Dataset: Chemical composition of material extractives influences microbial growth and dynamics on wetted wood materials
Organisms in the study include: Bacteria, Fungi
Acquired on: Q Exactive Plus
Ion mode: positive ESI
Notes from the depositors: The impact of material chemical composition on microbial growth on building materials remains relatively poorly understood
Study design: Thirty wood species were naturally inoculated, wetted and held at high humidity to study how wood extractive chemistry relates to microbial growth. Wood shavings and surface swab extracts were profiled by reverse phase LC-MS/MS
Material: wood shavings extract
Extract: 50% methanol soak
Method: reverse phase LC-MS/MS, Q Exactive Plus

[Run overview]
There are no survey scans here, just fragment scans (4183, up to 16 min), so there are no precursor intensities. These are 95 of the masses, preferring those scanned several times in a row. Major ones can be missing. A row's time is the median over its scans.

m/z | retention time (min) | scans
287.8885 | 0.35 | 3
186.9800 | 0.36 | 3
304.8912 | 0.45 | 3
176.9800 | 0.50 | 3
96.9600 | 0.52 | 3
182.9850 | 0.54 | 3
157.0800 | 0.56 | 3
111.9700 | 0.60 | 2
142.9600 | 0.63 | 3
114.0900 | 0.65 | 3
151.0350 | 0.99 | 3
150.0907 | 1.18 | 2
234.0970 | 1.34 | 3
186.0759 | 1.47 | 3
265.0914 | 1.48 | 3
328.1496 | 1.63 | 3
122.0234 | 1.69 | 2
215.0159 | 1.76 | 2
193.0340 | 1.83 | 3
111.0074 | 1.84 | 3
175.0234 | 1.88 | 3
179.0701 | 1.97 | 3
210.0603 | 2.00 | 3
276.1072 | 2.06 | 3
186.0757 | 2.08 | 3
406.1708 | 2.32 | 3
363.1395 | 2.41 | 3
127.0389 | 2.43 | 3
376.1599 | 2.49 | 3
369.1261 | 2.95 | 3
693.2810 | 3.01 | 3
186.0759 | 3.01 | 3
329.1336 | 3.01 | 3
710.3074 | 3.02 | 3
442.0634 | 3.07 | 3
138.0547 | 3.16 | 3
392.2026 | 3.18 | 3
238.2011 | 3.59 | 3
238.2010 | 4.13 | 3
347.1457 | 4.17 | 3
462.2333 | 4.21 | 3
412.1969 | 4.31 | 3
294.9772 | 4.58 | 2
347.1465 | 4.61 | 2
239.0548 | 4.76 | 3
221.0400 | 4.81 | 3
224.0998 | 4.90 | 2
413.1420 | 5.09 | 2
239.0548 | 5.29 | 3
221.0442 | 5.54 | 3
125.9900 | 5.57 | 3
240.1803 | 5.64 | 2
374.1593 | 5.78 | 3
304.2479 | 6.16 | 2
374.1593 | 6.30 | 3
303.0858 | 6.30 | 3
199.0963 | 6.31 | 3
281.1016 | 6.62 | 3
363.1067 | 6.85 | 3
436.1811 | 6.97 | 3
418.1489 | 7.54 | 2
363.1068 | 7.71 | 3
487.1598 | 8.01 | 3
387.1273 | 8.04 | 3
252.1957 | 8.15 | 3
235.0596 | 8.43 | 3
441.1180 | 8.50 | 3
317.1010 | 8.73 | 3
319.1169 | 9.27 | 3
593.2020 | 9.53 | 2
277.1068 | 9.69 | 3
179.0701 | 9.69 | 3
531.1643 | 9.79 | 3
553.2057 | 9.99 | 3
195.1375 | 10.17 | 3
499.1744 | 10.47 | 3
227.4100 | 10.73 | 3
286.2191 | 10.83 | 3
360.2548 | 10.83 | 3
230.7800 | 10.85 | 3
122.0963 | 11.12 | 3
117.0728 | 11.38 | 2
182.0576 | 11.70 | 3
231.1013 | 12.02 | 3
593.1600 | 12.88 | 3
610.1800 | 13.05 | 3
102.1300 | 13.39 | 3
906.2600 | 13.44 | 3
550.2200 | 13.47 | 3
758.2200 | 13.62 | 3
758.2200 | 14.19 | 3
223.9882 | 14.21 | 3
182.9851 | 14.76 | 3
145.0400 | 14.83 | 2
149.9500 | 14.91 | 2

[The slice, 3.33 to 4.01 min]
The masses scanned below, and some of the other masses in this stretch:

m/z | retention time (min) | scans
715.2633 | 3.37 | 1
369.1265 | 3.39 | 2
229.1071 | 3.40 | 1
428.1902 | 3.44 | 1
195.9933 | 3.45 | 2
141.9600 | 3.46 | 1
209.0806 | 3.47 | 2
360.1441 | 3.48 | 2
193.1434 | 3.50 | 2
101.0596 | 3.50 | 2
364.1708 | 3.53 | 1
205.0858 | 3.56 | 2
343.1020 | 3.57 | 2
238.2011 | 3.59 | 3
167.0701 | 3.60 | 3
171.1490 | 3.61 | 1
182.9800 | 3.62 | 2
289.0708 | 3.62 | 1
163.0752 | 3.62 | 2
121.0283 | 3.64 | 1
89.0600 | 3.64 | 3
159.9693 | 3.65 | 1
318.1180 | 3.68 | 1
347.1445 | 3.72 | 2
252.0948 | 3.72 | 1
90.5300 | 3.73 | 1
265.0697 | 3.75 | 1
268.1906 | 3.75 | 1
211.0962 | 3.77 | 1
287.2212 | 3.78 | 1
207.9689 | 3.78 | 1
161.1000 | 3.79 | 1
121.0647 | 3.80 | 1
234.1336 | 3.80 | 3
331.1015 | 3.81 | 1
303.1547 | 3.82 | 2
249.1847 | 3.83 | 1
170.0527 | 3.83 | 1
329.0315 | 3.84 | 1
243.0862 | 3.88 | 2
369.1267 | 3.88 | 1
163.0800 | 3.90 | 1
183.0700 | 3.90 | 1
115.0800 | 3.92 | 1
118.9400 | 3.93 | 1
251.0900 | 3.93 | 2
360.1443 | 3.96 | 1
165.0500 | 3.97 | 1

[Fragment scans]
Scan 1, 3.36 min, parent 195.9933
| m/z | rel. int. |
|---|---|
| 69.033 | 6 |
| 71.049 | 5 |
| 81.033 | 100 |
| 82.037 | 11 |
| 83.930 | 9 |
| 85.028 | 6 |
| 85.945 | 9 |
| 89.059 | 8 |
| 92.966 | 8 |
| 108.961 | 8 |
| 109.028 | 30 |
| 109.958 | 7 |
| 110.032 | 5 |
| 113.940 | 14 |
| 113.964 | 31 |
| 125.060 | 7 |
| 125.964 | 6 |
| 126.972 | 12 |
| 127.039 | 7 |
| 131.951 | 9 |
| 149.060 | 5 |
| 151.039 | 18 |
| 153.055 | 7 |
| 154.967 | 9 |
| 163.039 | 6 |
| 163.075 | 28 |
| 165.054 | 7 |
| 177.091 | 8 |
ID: Unknown.

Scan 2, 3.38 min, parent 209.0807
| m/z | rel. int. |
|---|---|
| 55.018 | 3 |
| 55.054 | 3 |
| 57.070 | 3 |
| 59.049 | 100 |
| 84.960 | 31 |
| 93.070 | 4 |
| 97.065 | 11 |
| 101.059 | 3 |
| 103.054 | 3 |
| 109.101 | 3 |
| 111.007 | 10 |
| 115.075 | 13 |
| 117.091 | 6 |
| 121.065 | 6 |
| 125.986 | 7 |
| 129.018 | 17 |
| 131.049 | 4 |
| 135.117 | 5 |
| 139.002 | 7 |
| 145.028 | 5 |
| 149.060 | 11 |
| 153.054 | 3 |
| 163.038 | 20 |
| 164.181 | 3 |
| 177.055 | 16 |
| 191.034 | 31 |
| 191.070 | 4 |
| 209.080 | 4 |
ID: Composition C11H13O4+; not identified further. Confidence 1.00.
Structure candidates for C11H12O4 [M+H]+, most likely first: 0.19 Sinapaldehyde, COc1cc(C=CC=O)cc(OC)c1O; 0.06 Methyl ferulate, COC(=O)C=Cc1ccc(O)c(OC)c1; 0.75 other
Fragment ions: m/z 59.049 C3H7O+; m/z 97.065 C6H9O+; m/z 111.007 C5H3O3+; m/z 121.065 C8H9O+; m/z 129.018 C5H5O4+; m/z 131.049 C9H7O+; m/z 145.028 C9H5O2+; m/z 149.060 C9H9O2+; m/z 163.038 C9H7O3+; m/z 177.055 C10H9O3+; m/z 209.080 C11H13O4+ precursor

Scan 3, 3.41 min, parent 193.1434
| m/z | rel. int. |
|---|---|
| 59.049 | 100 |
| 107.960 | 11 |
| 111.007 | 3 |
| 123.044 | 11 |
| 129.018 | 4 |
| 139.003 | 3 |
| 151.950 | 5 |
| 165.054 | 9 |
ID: Ion C9H21O4+, likely [M+H]+ of C9H20O4; structure open. Confidence 0.98. Class: Organooxygen compounds.
Structure candidates for C9H20O4 [M+H]+, most likely first: 0.11 2-[2-(2-hydroxypropoxy)propoxy]propan-1-ol, CC(O)COC(C)COC(C)CO; 0.89 other
Fragment ions: m/z 59.049 C3H7O+

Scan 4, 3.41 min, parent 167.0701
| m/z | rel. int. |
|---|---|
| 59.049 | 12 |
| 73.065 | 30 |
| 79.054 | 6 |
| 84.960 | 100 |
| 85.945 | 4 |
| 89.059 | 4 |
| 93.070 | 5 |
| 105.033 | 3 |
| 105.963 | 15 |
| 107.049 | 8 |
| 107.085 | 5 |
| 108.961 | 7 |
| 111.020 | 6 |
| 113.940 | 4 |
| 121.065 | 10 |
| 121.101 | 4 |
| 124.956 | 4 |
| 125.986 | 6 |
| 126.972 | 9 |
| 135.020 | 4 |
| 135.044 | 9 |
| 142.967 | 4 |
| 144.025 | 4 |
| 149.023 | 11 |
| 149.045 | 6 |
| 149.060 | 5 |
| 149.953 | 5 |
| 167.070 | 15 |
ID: Ion C9H11O3+, likely [M+H]+ of C9H10O3; structure open. Much of the strong signal is not assigned to this ion.

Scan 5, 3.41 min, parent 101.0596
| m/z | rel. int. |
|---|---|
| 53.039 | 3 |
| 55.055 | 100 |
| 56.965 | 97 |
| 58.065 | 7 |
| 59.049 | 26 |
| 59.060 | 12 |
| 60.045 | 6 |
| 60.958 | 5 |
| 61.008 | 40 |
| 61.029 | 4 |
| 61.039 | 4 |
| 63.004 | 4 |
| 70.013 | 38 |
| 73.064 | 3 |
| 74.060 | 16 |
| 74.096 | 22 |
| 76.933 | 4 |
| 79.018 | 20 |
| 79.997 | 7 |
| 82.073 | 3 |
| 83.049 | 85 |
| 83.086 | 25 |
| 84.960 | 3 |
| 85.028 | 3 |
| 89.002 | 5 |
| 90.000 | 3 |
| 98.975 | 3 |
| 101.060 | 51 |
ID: Composition C5H9O2+; not identified further. May be an in-source fragment.

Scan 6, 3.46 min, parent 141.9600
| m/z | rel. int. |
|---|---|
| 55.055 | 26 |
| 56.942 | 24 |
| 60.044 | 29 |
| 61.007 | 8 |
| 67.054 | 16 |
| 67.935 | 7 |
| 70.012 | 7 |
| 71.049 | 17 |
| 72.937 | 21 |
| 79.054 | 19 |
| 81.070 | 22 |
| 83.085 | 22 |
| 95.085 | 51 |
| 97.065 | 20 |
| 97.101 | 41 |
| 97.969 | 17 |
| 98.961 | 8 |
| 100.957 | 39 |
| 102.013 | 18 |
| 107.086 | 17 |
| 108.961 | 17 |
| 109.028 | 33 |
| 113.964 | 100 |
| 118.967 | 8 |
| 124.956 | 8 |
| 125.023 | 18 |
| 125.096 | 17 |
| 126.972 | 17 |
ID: Probably not a sample metabolite as such: iron adduct ion, FeC3H4NO2+. Confidence 0.97.

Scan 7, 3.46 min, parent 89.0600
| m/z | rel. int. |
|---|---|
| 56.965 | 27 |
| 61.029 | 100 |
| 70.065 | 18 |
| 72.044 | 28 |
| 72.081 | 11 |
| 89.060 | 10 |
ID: Neutral losses: C2H4 to 61.029. Fragments with one fitting formula: 61.029 C2H5O2+.

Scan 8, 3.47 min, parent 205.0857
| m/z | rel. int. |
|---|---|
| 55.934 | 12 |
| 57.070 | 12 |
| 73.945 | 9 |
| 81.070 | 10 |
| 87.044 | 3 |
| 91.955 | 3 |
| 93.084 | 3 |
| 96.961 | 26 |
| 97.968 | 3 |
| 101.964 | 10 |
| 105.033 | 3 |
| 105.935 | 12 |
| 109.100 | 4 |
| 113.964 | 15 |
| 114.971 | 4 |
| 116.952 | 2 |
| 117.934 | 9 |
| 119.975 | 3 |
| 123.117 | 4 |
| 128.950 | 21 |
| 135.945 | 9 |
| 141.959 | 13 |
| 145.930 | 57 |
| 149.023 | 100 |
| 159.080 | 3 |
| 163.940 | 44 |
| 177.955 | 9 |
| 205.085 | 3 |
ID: Tentatively Monobutyl phthalate, CCCCOC(=O)c1ccccc1C(=O)O (C12H14O4, [M+H-H2O]+). Much of the strong signal is not assigned to this ion.

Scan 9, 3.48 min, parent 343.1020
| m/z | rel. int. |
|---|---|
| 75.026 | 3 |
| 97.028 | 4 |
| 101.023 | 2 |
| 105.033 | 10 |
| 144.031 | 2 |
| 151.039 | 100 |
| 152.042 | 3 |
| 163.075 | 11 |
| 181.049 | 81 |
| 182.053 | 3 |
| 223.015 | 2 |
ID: Ion formula probably C15H19O9+. Confidence 0.72.
Fragment ions: m/z 97.028 C5H5O2+; m/z 105.033 C7H5O+; m/z 151.039 C8H7O3+; m/z 163.075 C10H11O2+; m/z 181.049 C9H9O4+

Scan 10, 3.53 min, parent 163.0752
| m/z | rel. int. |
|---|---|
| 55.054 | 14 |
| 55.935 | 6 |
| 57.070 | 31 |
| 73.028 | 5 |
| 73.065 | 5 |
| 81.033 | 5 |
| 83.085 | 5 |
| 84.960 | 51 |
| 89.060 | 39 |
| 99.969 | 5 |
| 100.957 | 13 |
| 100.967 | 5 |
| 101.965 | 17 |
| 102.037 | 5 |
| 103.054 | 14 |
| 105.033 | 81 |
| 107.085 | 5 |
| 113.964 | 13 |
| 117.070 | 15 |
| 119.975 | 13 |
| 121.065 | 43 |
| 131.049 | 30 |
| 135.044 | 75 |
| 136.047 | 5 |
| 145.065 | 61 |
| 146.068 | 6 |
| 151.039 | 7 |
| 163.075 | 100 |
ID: Ion C10H11O2+, likely [M+H]+ of C10H10O2; structure open. Confidence 0.90.
Structure candidates for C10H10O2 [M+H]+, most likely first: 0.17 Benzoylacetone, CC(=O)CC(=O)c1ccccc1; 0.10 tricyclo[5.2.1.04,10]dec-5-ene-2,9-dione, O=C1CC2C=CC3CC(=O)C1C23; 0.05 9-oxatetracyclo[5.4.0.03,10.04,8]undec-5-en-2-one, O=C1C2CC3OC4C2C=CC4C13; 0.68 other
Fragment ions: m/z 55.054 C4H7+; m/z 73.028 C3H5O2+; m/z 81.033 C5H5O+; m/z 103.054 C8H7+; m/z 105.033 C7H5O+; m/z 107.085 C8H11+; m/z 117.070 C9H9+; m/z 121.065 C8H9O+; m/z 131.049 C9H7O+; m/z 135.044 C8H7O2+; m/z 145.065 C10H9O+; m/z 163.075 C10H11O2+ precursor

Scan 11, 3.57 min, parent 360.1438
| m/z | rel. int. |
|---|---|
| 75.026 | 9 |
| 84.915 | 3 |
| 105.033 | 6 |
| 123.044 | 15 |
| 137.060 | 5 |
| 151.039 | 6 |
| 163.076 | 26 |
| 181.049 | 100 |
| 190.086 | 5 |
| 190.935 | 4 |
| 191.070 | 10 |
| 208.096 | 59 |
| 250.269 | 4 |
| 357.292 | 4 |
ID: Ion C19H22NO6+, likely [M+H]+ of C19H21NO6; structure open. Confidence 0.74.
Fragment ions: m/z 105.033 C7H5O+; m/z 123.044 C7H7O2+; m/z 137.060 C8H9O2+; m/z 151.039 C8H7O3+; m/z 163.076 C10H11O2+; m/z 181.049 C9H9O4+; m/z 190.086 C11H12NO2+; m/z 191.070 C11H11O3+; m/z 208.096 C11H14NO3+

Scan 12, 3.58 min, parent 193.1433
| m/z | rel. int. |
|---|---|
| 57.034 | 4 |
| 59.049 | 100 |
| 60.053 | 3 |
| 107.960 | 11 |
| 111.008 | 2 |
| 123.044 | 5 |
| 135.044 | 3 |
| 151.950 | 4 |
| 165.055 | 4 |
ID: Ion C9H21O4+, likely [M+H]+ of C9H20O4; structure open. Confidence 0.92. Class: Organooxygen compounds.
Structure candidates for C9H20O4 [M+H]+, most likely first: 0.35 2-[2-(2-hydroxypropoxy)propoxy]propan-1-ol, CC(O)COC(C)COC(C)CO; 0.05 3-[3-(3-hydroxypropoxy)propoxy]propan-1-ol, OCCCOCCCOCCCO; 0.03 1-[2-(2-hydroxypropoxy)propoxy]propan-2-ol, CC(O)COCC(C)OCC(C)O; 0.57 other
Fragment ions: m/z 57.034 C3H5O+; m/z 59.049 C3H7O+

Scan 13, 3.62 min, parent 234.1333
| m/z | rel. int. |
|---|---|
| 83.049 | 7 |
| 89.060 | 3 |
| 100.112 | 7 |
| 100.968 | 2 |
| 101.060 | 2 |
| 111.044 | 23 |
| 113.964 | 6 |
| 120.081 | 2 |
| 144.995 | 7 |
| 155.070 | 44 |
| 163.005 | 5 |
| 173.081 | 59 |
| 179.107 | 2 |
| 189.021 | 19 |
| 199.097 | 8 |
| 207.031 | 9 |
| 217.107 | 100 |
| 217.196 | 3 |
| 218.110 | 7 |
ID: Composition C10H20NO5+; not identified further. Confidence 1.00.
Fragment ions: m/z 83.049 C5H7O+; m/z 111.044 C6H7O2+; m/z 155.070 C8H11O3+; m/z 173.081 C8H13O4+; m/z 199.097 C10H15O4+; m/z 217.107 C10H17O5+

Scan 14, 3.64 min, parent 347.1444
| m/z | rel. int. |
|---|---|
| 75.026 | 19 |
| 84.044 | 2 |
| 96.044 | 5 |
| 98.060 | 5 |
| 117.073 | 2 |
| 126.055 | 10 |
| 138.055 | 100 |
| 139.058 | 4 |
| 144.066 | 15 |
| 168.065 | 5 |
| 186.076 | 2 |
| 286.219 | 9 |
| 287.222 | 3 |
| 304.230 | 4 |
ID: Ion formula probably C14H23N2O8+. Confidence 0.58.
Structure candidates for C14H24N2O9 [M+H-H2O]+, most likely first: 0.11 (NAM)-A, CC(=O)NC1C(O)OC(CO)C(O)C1OC(C)C(=O)NC(C)C(=O)O; 0.89 other
Fragment ions: m/z 96.044 C5H6NO+; m/z 98.060 C5H8NO+; m/z 126.055 C6H8NO2+; m/z 138.055 C7H8NO2+; m/z 144.066 C6H10NO3+; m/z 168.065 C8H10NO3+

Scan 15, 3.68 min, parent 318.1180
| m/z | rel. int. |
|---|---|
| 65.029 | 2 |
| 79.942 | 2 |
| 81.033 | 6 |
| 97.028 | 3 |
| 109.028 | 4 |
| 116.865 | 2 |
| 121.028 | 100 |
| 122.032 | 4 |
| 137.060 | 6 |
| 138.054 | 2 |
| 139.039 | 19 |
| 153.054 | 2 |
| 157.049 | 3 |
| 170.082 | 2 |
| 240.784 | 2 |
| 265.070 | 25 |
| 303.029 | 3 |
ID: Ion C13H20NO8+, likely [M+NH4]+ of C13H16O8; structure open. Confidence 0.93.
Fragment ions: m/z 81.033 C5H5O+; m/z 121.028 C7H5O2+; m/z 137.060 C8H9O2+; m/z 139.039 C7H7O3+; m/z 265.070 C13H13O6+

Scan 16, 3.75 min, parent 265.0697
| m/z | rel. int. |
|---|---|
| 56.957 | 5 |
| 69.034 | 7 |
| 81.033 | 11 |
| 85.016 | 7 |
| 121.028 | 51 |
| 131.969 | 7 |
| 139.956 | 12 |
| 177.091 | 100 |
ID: Elutes with scan 15, and together they fit one molecule, C13H16O8, as [M+NH4]+ there and [M+H-2H2O]+ here. Going by this scan only: Tentative formulas, best first: C13H13O6+, score 0.87. If right, neutral C13H12O6, [M+H]+. If C13H13O6+: fragment formulas: 177.091 C11H13O2+, 121.028 C7H5O2+, 81.033 C5H5O+, 69.034 C4H5O+.

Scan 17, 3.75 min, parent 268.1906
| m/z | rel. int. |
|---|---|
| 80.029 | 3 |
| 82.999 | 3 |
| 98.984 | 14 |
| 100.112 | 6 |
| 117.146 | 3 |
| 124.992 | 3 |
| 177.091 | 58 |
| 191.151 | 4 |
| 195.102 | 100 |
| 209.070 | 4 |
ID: Composition C15H26NO3+; not identified further. Confidence 0.99.
Fragment ions: m/z 195.102 C11H15O3+

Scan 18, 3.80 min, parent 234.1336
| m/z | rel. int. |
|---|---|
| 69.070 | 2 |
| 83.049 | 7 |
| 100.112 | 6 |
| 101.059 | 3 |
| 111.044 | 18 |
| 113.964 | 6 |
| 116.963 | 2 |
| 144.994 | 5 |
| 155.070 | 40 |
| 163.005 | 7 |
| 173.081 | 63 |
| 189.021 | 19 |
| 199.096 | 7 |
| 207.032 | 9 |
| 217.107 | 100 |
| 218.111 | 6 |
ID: Composition C10H20NO5+; not identified further. Confidence 1.00.
Fragment ions: m/z 83.049 C5H7O+; m/z 111.044 C6H7O2+; m/z 155.070 C8H11O3+; m/z 173.081 C8H13O4+; m/z 199.096 C10H15O4+; m/z 217.107 C10H17O5+

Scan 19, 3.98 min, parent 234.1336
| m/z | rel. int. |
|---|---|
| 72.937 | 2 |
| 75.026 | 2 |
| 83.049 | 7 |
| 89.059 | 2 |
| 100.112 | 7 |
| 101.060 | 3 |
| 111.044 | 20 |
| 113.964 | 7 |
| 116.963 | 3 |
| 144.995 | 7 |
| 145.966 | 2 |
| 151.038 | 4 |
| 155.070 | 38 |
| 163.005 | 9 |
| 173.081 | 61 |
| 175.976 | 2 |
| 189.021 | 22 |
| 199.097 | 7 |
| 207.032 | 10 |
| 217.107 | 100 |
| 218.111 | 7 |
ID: Composition C10H20NO5+; not identified further. Confidence 1.00.
Fragment ions: m/z 83.049 C5H7O+; m/z 111.044 C6H7O2+; m/z 155.070 C8H11O3+; m/z 173.081 C8H13O4+; m/z 199.097 C10H15O4+; m/z 217.107 C10H17O5+

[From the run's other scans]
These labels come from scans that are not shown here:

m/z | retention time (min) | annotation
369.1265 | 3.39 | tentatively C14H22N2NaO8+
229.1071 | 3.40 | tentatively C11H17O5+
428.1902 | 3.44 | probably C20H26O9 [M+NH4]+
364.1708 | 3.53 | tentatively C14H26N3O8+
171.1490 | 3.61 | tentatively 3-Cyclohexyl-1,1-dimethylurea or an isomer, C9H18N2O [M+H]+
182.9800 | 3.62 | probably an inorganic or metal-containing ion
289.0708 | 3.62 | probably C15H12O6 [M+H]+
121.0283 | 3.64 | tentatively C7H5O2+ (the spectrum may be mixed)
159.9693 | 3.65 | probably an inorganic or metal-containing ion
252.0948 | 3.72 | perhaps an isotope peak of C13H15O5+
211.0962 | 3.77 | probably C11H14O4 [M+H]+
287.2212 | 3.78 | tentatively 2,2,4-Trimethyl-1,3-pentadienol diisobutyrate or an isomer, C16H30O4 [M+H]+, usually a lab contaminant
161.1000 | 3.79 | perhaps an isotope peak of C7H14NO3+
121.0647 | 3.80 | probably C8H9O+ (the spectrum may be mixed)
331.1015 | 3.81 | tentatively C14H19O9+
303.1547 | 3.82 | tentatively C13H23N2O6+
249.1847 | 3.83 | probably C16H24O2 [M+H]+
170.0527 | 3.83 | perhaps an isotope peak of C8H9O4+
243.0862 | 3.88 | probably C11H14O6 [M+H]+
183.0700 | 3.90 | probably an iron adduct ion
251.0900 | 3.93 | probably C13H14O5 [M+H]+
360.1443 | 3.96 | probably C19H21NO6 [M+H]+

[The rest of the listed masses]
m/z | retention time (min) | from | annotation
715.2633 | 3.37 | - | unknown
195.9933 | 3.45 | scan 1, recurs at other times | unknown (perhaps background, or a peak's tail)
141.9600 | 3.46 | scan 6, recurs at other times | probably an iron adduct ion (perhaps background, or a peak's tail)
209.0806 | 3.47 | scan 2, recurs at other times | C11H13O4+ (perhaps background, or a peak's tail)
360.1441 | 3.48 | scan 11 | probably C19H21NO6 [M+H]+
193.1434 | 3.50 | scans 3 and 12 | probably C9H20O4 [M+H]+
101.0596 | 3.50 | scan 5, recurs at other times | probably C5H9O2+ (perhaps background, or a peak's tail)
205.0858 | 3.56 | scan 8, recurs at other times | tentatively Monobutyl phthalate, C12H14O4 [M+H-H2O]+ (the spectrum may be mixed), usually a lab contaminant (perhaps background, or a peak's tail)
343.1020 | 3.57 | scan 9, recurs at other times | tentatively C15H19O9+ (perhaps background, or a peak's tail)
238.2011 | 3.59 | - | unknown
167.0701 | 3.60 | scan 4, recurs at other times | probably C9H10O3 [M+H]+ (the spectrum may be mixed) (perhaps background, or a peak's tail)
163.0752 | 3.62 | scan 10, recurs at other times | probably C10H10O2 [M+H]+ (perhaps background, or a peak's tail)
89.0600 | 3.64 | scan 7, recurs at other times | unknown (perhaps background, or a peak's tail)
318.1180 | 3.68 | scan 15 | probably C13H16O8 [M+NH4]+
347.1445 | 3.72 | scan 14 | tentatively C14H23N2O8+
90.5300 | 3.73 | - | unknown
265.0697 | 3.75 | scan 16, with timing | probably [M+H-2H2O]+ of the molecule that gives 318.1180 (C13H16O8)
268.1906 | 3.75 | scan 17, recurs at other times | C15H26NO3+ (perhaps background, or a peak's tail)
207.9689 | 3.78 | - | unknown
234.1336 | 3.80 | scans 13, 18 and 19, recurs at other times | C10H20NO5+ (perhaps background, or a peak's tail)
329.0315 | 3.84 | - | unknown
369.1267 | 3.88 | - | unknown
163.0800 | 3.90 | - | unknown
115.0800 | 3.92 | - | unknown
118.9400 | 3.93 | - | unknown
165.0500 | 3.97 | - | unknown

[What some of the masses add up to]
- At 3.68 min, 2 masses probably come from one molecule, C13H16O8: 318.1180 [M+NH4]+ and 265.0697 [M+H-2H2O]+.